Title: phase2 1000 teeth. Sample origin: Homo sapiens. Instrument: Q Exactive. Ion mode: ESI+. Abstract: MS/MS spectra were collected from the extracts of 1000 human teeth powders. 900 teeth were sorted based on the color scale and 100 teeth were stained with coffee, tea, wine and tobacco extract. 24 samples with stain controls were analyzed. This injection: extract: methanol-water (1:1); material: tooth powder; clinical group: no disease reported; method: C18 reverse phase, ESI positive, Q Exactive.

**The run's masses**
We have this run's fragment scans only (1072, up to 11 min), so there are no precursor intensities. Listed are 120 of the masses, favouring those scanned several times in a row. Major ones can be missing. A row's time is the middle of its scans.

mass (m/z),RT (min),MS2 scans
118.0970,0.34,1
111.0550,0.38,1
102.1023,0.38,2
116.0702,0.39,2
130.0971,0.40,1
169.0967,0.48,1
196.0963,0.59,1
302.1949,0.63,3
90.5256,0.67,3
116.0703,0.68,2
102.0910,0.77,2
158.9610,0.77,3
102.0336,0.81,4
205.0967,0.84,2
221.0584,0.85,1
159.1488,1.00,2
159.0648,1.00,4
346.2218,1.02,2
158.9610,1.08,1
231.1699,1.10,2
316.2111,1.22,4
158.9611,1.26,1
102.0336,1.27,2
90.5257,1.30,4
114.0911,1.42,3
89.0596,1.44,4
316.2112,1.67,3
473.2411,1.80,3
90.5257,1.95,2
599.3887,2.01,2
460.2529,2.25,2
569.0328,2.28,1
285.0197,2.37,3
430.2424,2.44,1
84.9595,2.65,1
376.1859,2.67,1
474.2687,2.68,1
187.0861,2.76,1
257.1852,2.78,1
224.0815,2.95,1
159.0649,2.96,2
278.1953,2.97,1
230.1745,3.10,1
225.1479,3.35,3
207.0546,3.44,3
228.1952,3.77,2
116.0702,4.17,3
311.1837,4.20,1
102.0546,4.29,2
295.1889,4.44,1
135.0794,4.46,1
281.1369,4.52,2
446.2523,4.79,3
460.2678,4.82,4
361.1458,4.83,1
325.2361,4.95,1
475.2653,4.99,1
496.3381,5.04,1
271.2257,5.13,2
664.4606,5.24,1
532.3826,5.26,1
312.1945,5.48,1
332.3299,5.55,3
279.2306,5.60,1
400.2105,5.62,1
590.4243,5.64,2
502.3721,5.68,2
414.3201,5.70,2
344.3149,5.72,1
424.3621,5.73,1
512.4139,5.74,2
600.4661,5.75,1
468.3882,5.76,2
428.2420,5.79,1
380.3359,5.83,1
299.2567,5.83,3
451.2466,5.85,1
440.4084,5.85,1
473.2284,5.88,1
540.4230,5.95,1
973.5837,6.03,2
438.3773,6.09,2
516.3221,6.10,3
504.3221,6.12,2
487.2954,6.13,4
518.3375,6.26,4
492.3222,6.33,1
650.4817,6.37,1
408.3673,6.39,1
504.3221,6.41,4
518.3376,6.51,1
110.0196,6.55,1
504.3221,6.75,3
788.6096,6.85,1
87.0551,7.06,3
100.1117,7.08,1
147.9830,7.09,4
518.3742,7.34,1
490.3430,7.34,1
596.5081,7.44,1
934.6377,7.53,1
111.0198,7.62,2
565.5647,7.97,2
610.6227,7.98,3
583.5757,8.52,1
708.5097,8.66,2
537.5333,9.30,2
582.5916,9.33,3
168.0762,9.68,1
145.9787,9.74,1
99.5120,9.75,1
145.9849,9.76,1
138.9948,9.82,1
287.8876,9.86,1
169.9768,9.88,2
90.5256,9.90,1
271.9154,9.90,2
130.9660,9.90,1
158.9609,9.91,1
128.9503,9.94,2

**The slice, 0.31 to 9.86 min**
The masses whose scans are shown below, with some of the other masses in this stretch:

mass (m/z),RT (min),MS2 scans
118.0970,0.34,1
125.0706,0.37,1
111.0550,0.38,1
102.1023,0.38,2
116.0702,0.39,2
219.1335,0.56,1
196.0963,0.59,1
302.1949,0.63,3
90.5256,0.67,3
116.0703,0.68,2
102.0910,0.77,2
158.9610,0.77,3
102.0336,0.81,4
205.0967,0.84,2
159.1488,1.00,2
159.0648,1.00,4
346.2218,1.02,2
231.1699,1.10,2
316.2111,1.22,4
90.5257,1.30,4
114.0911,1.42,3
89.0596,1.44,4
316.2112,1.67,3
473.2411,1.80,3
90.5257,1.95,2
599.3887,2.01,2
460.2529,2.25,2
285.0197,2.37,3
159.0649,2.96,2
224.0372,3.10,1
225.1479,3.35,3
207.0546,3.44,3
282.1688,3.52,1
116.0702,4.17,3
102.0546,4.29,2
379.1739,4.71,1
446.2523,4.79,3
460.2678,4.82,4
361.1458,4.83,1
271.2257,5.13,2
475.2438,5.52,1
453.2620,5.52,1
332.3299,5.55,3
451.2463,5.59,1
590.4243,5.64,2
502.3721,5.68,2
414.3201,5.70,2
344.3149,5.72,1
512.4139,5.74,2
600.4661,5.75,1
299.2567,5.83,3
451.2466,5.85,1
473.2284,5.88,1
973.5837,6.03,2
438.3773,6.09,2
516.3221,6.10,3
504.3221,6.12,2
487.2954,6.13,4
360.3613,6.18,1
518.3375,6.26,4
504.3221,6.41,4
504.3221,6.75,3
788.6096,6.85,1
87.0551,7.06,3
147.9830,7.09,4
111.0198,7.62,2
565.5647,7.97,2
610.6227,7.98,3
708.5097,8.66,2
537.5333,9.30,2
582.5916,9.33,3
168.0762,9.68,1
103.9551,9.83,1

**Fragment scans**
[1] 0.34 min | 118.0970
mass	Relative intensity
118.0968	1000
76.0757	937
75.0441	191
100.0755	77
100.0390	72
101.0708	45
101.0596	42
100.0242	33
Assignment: C4H12N3O+; most likely C4H11N3O as [M+H]+. No structure assigned. (p = 0.94). Likely class: Organonitrogen compounds.
Peak formulas, by exact mass:
  76.0757 = C3H10NO+ (loss of CH2N2)
  101.0708 = C4H9N2O+ (loss of NH3)
  118.0968 = C4H12N3O+ (precursor)
Possible structures for C4H11N3O [M+H]+ (probability):
  2-(3-hydroxypropyl)guanidine, N=C(N)NCCCO, p=19%
  1-(2-hydroxyethyl)-1-methylguanidine, CN(CCO)C(=N)N, p=15%
  not listed, p=66%

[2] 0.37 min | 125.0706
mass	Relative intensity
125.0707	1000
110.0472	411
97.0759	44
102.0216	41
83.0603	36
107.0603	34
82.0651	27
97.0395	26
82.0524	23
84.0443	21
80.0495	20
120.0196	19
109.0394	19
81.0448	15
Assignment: Level 3: related to the [M+H]+ ion of 2-Ethyl-3-methylpyrazine, 9CI, CCc1nccnc1C, with +O -CH2 (+1.9793 Da). Ion C6H9N2O+, neutral C6H8N2O. Treat the relationship as a lead only.
Peak formulas, by exact mass:
  80.0495 = C5H6N+ (loss of CH3NO)
  81.0448 = C4H5N2+ (loss of C2H4O)
  82.0651 = C5H8N+ (loss of HNCO)
  84.0443 = C4H6NO+ (loss of C2H3N)
  97.0395 = C4H5N2O+ (loss of C2H4)
  107.0603 = C6H7N2+ (loss of H2O)
  109.0394 = C5H5N2O+ (loss of CH4)
  110.0472 = C5H6N2O+•
  125.0707 = C6H9N2O+ (precursor)

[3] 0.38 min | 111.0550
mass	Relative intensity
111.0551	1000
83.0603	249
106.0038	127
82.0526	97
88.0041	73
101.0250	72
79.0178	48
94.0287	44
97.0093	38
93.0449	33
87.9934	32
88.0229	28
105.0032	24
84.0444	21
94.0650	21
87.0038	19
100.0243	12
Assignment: C5H7N2O+; most likely C5H6N2O as [M+H]+. No structure assigned. (p = 0.96).
Peak formulas, by exact mass:
  83.0603 = C4H7N2+ (loss of CO)
  84.0444 = C4H6NO+ (loss of HCN)
  93.0449 = C5H5N2+ (loss of H2O)
  94.0287 = C5H4NO+ (loss of NH3)
  111.0551 = C5H7N2O+ (precursor)
Possible structures for C5H6N2O [M+H]+ (probability):
  Imidazole-4-acetaldehyde, O=CCc1c[nH]cn1, p=47%
  not listed, p=53%

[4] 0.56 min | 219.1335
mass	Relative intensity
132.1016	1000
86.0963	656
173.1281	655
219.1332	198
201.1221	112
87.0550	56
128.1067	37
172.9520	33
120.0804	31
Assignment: Neutral formula C9H18N2O4 ([M+H]+); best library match Serylleucine, SMILES CC(C)CC(NC(=O)C(N)CO)C(=O)O. Regioisomers cannot be ruled out by MS2. Compound class: Organic acids and derivatives > Carboxylic acids and derivatives.
Peak formulas, by exact mass:
  86.0963 = C5H12N+ (loss of C4H7NO4)
  87.0550 = C3H7N2O+ (loss of C6H12O3)
  132.1016 = C6H14NO2+ (loss of C3H5NO2)
  173.1281 = C8H17N2O2+ (loss of CH2O2)
  201.1221 = C9H17N2O3+ (loss of H2O)
  219.1332 = C9H19N2O4+ (precursor)

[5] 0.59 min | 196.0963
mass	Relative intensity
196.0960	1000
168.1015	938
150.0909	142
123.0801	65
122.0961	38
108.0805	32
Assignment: C10H14NO3+; most likely C10H13NO3 as [M+H]+. No structure assigned. (p = 0.80).
Peak formulas, by exact mass:
  122.0961 = C8H12N+ (loss of C2H2O3)
  123.0801 = C8H11O+ (loss of C2H3NO2)
  150.0909 = C9H12NO+ (loss of CH2O2)
  168.1015 = C9H14NO2+ (loss of CO)
  196.0960 = C10H14NO3+ (precursor)

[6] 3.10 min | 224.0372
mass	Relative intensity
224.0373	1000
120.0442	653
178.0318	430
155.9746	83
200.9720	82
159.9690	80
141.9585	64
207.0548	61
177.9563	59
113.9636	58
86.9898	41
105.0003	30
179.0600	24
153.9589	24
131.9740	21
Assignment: Formula C10H9NO3S, ion [M+H]+. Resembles Dihydroaeruginoic acid (OC(=O)C1CSC(c2ccccc2O)=N1) but not peak for peak; possibly an isomer. (Carboxylic acids and derivatives).
Peak formulas, by exact mass:
  86.9898 = C3H3OS+ (loss of C7H7NO2)
  105.0003 = C3H5O2S+ (loss of C7H5NO)
  120.0442 = C7H6NO+ (loss of C3H4O2S)
  178.0318 = C9H8NOS+ (loss of CH2O2)
  224.0373 = C10H10NO3S+ (precursor)

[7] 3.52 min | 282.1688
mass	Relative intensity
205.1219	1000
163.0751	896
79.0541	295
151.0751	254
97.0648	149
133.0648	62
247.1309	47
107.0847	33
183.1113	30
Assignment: Ion formula C15H24NO4+; adduct and structure open. (p = 0.99).
Peak formulas, by exact mass:
  79.0541 = C6H7+
  97.0648 = C6H9O+ (loss of C9H15NO3)
  133.0648 = C9H9O+ (loss of C6H15NO3)
  151.0751 = C9H11O2+ (loss of C6H13NO2)
  163.0751 = C10H11O2+ (loss of C5H13NO2)
  205.1219 = C13H17O2+ (loss of C2H7NO2)

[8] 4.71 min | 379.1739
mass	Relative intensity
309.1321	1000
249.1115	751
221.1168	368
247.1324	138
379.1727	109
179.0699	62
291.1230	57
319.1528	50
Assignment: C20H27O7+; most likely C20H26O7 as [M+H]+. No structure assigned. (p = 0.87).
Peak formulas, by exact mass:
  179.0699 = C10H11O3+
  221.1168 = C13H17O3+ (loss of C7H10O4)
  247.1324 = C15H19O3+ (loss of C5H8O4)
  249.1115 = C14H17O4+ (loss of C6H10O3)
  291.1230 = C16H19O5+ (loss of C4H8O2)
  309.1321 = C16H21O6+ (loss of C4H6O)
  319.1528 = C18H23O5+ (loss of C2H4O2)
  379.1727 = C20H27O7+ (precursor)

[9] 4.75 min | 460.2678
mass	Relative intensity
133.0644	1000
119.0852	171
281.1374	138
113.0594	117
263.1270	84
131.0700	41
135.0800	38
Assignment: Ion formula probably C26H38NO6+. (p = 0.84).
Peak formulas, by exact mass:
  113.0594 = C6H9O2+
  119.0852 = C9H11+
  131.0700 = C6H11O3+
  133.0644 = C9H9O+
  263.1270 = C15H19O4+ (loss of C11H19NO2)
  281.1374 = C15H21O5+ (loss of C11H17NO)

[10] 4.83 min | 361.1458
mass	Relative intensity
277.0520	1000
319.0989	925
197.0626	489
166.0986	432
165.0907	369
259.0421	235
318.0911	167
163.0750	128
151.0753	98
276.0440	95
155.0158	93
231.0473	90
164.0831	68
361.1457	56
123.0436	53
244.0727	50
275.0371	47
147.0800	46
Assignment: Formula C20H24O4S ([M+H]+), rings plus double bonds: 9. No structure assigned.
Peak formulas, by exact mass:
  123.0436 = C7H7O2+
  147.0800 = C10H11O+
  151.0753 = C9H11O2+
  155.0158 = C7H7O2S+
  163.0750 = C10H11O2+ (loss of C10H14O2S)
  165.0907 = C10H13O2+ (loss of C10H12O2S)
  166.0986 = C10H14O2+•
  197.0626 = C10H13O2S+ (loss of C10H12O2)
  231.0473 = C13H11O2S+ (loss of C7H14O2)
  259.0421 = C14H11O3S+ (loss of C6H14O)
  275.0371 = C14H11O4S+ (loss of C6H14)
  277.0520 = C14H13O4S+ (loss of C6H12)
  318.0911 = C17H18O4S+•
  319.0989 = C17H19O4S+ (loss of C3H6)
  361.1457 = C20H25O4S+ (precursor)

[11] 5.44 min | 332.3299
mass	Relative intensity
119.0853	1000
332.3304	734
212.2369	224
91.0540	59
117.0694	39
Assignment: Ion formula C23H42N+; adduct and structure open. (p = 1.00). Likely class: Benzene and substituted derivatives.
Peak formulas, by exact mass:
  91.0540 = C7H7+
  119.0853 = C9H11+
  212.2369 = C14H30N+ (loss of C9H12)
  332.3304 = C23H42N+ (precursor)

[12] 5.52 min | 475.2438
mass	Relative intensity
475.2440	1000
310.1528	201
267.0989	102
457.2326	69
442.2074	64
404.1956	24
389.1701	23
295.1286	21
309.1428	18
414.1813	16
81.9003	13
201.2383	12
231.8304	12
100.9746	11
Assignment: Ion formula C28H36NaO5+; adduct and structure open. Another ion of the same compound would help confirm this. (p = 0.97).
Peak formulas, by exact mass:
  267.0989 = C15H16NaO3+
  295.1286 = C17H20NaO3+ (loss of C11H16O2)
  310.1528 = C18H23NaO3+•
  389.1701 = C23H26NaO4+ (loss of C5H10O)
  457.2326 = C28H34NaO4+ (loss of H2O)
  475.2440 = C28H36NaO5+ (precursor)

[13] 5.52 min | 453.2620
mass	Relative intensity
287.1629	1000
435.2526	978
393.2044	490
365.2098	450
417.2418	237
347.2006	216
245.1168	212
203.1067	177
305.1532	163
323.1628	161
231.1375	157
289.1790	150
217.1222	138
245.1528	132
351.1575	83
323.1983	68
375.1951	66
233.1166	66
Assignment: Ion formula C28H37O5+; adduct and structure open. (p = 0.99).
Peak formulas, by exact mass:
  203.1067 = C13H15O2+
  217.1222 = C14H17O2+
  231.1375 = C15H19O2+
  233.1166 = C14H17O3+
  245.1168 = C15H17O3+
  245.1528 = C16H21O2+
  287.1629 = C18H23O3+ (loss of C10H14O2)
  289.1790 = C18H25O3+ (loss of C10H12O2)
  305.1532 = C21H21O2+ (loss of C7H16O3)
  323.1628 = C21H23O3+ (loss of C7H14O2)
  347.2006 = C24H27O2+ (loss of C4H10O3)
  351.1575 = C22H23O4+ (loss of C6H14O)
  365.2098 = C24H29O3+ (loss of C4H8O2)
  375.1951 = C25H27O3+
  393.2044 = C25H29O4+ (loss of C3H8O)
  417.2418 = C28H33O3+ (loss of 2 H2O)
  435.2526 = C28H35O4+ (loss of H2O)

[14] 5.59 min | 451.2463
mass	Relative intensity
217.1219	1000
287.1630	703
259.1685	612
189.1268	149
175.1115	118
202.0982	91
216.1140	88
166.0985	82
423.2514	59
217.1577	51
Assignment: Ion formula probably C28H35O5+. (p = 0.65).
Peak formulas, by exact mass:
  175.1115 = C12H15O+
  189.1268 = C13H17O+
  217.1219 = C14H17O2+
  217.1577 = C15H21O+
  259.1685 = C17H23O2+ (loss of C11H12O3)
  287.1630 = C18H23O3+ (loss of C10H12O2)
  423.2514 = C27H35O4+ (loss of CO)

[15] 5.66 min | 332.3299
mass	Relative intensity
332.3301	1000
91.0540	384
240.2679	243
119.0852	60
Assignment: Benzyl-dimethyl-tetradecylammonium, CCCCCCCCCCCCCC[N+](C)(C)Cc1ccccc1 or a close isomer (C23H42N, [M]+). (p = 0.98). Likely class: Benzene and substituted derivatives.
Peak formulas, by exact mass:
  91.0540 = C7H7+
  119.0852 = C9H11+
  240.2679 = C16H34N+ (loss of C7H8)
  332.3301 = C23H42N+ (precursor)

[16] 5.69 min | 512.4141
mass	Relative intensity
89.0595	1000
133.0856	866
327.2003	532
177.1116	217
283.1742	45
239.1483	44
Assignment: C26H58NO8+; most likely C26H54O8 as [M+NH4]+. No structure assigned. (p = 0.96). Likely class: Organooxygen compounds.
Peak formulas, by exact mass:
  89.0595 = C4H9O2+
  133.0856 = C6H13O3+
  177.1116 = C8H17O4+
  239.1483 = C10H23O6+
  283.1742 = C12H27O7+
  327.2003 = C14H31O8+ (loss of C12H27N)

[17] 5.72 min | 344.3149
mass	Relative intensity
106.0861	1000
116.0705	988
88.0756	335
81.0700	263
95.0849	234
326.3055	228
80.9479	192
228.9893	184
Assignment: C20H42NO3+; most likely C20H41NO3 as [M+H]+. No structure assigned. (p = 0.89). Likely class: Fatty Acyls.
Peak formulas, by exact mass:
  81.0700 = C6H9+
  88.0756 = C4H10NO+
  95.0849 = C7H11+
  106.0861 = C4H12NO2+
  116.0705 = C5H10NO2+
  326.3055 = C20H40NO2+ (loss of H2O)
Possible structures for C20H41NO3 [M+H]+ (probability):
  N,N-bis(2-hydroxyethyl)hexadecanamide, CCCCCCCCCCCCCCCC(=O)N(CCO)CCO, p=32%
  not listed, p=68%

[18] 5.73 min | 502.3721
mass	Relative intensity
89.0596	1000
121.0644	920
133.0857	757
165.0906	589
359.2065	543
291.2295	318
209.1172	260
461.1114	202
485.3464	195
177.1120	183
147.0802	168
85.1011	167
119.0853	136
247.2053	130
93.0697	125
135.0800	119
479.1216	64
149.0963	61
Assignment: Ion formula C27H52NO7+; adduct and structure open. (p = 1.00). Likely class: Benzene and substituted derivatives.
Peak formulas, by exact mass:
  85.1011 = C6H13+
  93.0697 = C7H9+
  119.0853 = C9H11+
  121.0644 = C8H9O+
  135.0800 = C9H11O+
  147.0802 = C10H11O+
  149.0963 = C10H13O+
  165.0906 = C10H13O2+
  209.1172 = C12H17O3+
  247.2053 = C17H27O+
  359.2065 = C18H31O7+ (loss of C9H21N)
  485.3464 = C27H49O7+ (loss of NH3)

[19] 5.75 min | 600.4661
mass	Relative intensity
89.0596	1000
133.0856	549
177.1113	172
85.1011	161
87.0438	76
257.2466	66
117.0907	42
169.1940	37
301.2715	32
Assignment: C30H66NO10+; most likely C30H62O10 as [M+NH4]+. No structure assigned. (p = 0.96). Likely class: Organooxygen compounds.
Peak formulas, by exact mass:
  85.1011 = C6H13+
  87.0438 = C4H7O2+
  89.0596 = C4H9O2+
  117.0907 = C6H13O2+
  133.0856 = C6H13O3+
  177.1113 = C8H17O4+
  257.2466 = C16H33O2+
Possible structures for C30H62O10 [M+NH4]+ (probability):
  CCCCCCCCCCOCC(C)OCC(C)OCCOCCOCCOCCOCCOCCOCCO, p=51%
  Polidocanol, CCCCCCCCCCCCOCCOCCOCCOCCOCCOCCOCCOCCOCCO, p=3%
  not listed, p=46%

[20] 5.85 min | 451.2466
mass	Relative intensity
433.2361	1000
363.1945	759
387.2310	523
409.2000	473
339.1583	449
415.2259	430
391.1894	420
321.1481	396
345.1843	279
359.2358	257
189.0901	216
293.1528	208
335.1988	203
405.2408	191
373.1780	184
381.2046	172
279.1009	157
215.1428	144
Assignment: Ion formula C28H35O5+; adduct and structure open. (p = 0.98).
Peak formulas, by exact mass:
  189.0901 = C12H13O2+
  215.1428 = C15H19O+
  279.1009 = C18H15O3+ (loss of C10H20O2)
  293.1528 = C20H21O2+ (loss of C8H14O3)
  321.1481 = C21H21O3+ (loss of C7H14O2)
  335.1988 = C23H27O2+ (loss of C5H8O3)
  339.1583 = C21H23O4+ (loss of C7H12O)
  345.1843 = C24H25O2+ (loss of C4H10O3)
  359.2358 = C26H31O+ (loss of C2H4O4)
  363.1945 = C24H27O3+ (loss of C4H8O2)
  373.1780 = C25H25O3+
  381.2046 = C24H29O4+ (loss of C4H6O)
  387.2310 = C27H31O2+ (loss of CH2O2 + H2O)
  391.1894 = C25H27O4+ (loss of C3H8O)
  405.2408 = C27H33O3+ (loss of CH2O2)
  409.2000 = C25H29O5+ (loss of C3H6)
  415.2259 = C28H31O3+ (loss of 2 H2O)
  433.2361 = C28H33O4+ (loss of H2O)

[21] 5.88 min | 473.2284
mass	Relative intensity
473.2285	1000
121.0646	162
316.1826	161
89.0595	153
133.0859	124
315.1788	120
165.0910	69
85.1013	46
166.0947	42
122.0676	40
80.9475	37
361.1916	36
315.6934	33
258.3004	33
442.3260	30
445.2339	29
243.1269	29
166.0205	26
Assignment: Ion formula C28H34NaO5+; adduct and structure open. Another ion of the same compound would help confirm this. (p = 0.97).
Peak formulas, by exact mass:
  85.1013 = C6H13+
  121.0646 = C8H9O+
  165.0910 = C10H13O2+
  316.1826 = C23H24O+•
  445.2339 = C27H34NaO4+ (loss of CO)
  473.2285 = C28H34NaO5+ (precursor)

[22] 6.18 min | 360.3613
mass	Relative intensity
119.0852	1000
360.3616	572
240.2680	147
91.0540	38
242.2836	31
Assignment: Ion formula C25H46N+; adduct and structure open. (p = 1.00). Likely class: Benzene and substituted derivatives.
Peak formulas, by exact mass:
  119.0852 = C9H11+
  240.2680 = C16H34N+ (loss of C9H12)
  360.3616 = C25H46N+ (precursor)

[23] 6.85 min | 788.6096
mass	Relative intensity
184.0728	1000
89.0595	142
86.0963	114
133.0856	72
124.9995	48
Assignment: Level 3: PC 36:1 | C44H86NO8P | [M+H]+.
Peak formulas, by exact mass:
  86.0963 = C5H12N+
  124.9995 = C2H6O4P+
  184.0728 = C5H15NO4P+

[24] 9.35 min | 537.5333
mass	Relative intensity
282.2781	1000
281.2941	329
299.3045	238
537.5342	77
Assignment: Ion formula C34H69N2O2+; adduct and structure open. (p = 1.00). Likely class: Fatty Acyls.
Peak formulas, by exact mass:
  281.2941 = C18H37N2+
  282.2781 = C18H36NO+
  299.3045 = C18H39N2O+
  537.5342 = C34H69N2O2+ (precursor)

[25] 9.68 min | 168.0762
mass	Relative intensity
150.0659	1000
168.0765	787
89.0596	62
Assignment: Ion formula C7H10N3O2+; adduct and structure open. (p = 1.00).
Peak formulas, by exact mass:
  150.0659 = C7H8N3O+ (loss of H2O)
  168.0765 = C7H10N3O2+ (precursor)

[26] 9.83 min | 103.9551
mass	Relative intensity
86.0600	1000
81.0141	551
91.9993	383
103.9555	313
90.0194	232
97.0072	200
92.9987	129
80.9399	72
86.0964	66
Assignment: No annotation.

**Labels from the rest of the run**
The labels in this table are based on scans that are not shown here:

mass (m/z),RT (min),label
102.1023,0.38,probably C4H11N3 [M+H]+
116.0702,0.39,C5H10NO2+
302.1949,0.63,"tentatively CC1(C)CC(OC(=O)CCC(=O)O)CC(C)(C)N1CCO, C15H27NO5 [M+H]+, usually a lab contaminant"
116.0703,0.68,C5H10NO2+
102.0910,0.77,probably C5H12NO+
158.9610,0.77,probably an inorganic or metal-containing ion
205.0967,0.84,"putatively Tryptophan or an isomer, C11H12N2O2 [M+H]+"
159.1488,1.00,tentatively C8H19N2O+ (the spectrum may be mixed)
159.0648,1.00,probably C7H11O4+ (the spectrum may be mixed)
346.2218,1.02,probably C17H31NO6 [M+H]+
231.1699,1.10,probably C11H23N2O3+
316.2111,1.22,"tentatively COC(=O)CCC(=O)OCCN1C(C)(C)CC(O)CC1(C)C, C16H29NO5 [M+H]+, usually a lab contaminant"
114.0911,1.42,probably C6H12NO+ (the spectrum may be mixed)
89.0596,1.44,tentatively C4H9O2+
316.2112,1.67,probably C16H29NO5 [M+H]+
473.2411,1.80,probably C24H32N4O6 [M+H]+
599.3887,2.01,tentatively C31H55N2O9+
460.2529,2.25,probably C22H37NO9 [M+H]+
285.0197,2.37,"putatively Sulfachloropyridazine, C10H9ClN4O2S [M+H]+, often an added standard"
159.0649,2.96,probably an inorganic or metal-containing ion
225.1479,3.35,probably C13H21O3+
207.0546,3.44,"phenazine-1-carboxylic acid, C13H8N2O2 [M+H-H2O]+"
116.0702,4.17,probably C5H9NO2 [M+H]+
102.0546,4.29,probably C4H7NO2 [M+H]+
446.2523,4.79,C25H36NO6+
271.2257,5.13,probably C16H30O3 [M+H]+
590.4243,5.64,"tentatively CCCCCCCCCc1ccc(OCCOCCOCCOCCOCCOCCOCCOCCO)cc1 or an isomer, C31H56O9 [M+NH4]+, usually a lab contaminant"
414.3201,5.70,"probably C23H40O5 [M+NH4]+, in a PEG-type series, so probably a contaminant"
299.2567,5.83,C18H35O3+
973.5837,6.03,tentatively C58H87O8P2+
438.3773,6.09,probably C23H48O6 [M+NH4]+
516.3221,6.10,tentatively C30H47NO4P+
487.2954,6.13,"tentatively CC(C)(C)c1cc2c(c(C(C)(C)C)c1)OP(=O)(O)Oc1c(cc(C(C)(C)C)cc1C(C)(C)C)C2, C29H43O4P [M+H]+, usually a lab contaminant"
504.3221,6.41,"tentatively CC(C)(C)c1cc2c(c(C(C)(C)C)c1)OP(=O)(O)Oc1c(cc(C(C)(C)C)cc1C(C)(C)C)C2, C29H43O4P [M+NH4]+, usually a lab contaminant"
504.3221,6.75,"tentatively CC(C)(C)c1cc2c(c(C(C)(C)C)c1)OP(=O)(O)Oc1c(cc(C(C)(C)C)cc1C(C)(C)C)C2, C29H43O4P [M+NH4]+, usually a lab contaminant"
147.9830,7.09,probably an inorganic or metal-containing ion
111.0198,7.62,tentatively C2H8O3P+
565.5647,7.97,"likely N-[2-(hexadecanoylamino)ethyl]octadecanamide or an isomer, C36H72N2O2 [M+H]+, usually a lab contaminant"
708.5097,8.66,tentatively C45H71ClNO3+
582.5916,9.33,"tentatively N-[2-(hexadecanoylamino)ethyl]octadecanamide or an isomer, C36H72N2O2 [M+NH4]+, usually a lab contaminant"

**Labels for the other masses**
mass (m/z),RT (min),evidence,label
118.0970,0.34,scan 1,probably C4H11N3O [M+H]+
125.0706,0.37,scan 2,probably C6H8N2O [M+H]+
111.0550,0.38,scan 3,probably C5H6N2O [M+H]+
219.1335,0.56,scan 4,"putatively Serylleucine or an isomer, C9H18N2O4 [M+H]+"
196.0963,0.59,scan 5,probably C10H13NO3 [M+H]+
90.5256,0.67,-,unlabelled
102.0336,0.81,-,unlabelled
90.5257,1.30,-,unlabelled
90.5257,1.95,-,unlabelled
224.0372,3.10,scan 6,"tentatively Dihydroaeruginoic acid or an isomer, C10H9NO3S [M+H]+"
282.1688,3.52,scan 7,C15H24NO4+
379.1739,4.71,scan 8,probably C20H26O7 [M+H]+
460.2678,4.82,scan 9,tentatively C26H38NO6+
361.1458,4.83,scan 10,probably C20H24O4S [M+H]+
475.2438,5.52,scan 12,probably C28H36NaO5+
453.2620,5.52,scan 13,C28H37O5+
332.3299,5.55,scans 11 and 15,"Benzyl-dimethyl-tetradecylammonium or an isomer, C23H42N [M]+, usually a lab contaminant"
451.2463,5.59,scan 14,tentatively C28H35O5+
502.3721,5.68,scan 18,"C27H52NO7+, in a PEG-type series, so probably a contaminant"
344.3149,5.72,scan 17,probably C20H41NO3 [M+H]+
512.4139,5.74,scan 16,"probably C26H54O8 [M+NH4]+, in a PEG-type series, so probably a contaminant"
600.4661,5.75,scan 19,"probably C30H62O10 [M+NH4]+, in a PEG-type series, so probably a contaminant"
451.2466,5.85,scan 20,C28H35O5+
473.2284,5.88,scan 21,probably C28H34NaO5+
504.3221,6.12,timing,"probably [M+NH4]+ of the molecule that gives 487.2954 (C29H43O4P), usually a lab contaminant"
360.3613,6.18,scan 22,C25H46N+
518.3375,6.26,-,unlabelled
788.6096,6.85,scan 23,"PC 36:1, C44H86NO8P [M+H]+"
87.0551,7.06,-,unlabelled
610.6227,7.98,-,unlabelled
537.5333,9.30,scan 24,C34H69N2O2+
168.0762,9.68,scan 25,C7H10N3O2+
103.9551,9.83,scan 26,unlabelled

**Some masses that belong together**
- At 6.13 min, 2 masses probably come from one molecule, tentatively CC(C)(C)c1cc2c(c(C(C)(C)C)c1)OP(=O)(O)Oc1c(cc(C(C)(C)C)cc1C(C)(C)C)C2 (C29H43O4P), usually a lab contaminant: 487.2954 [M+H]+ and 504.3221 [M+NH4]+.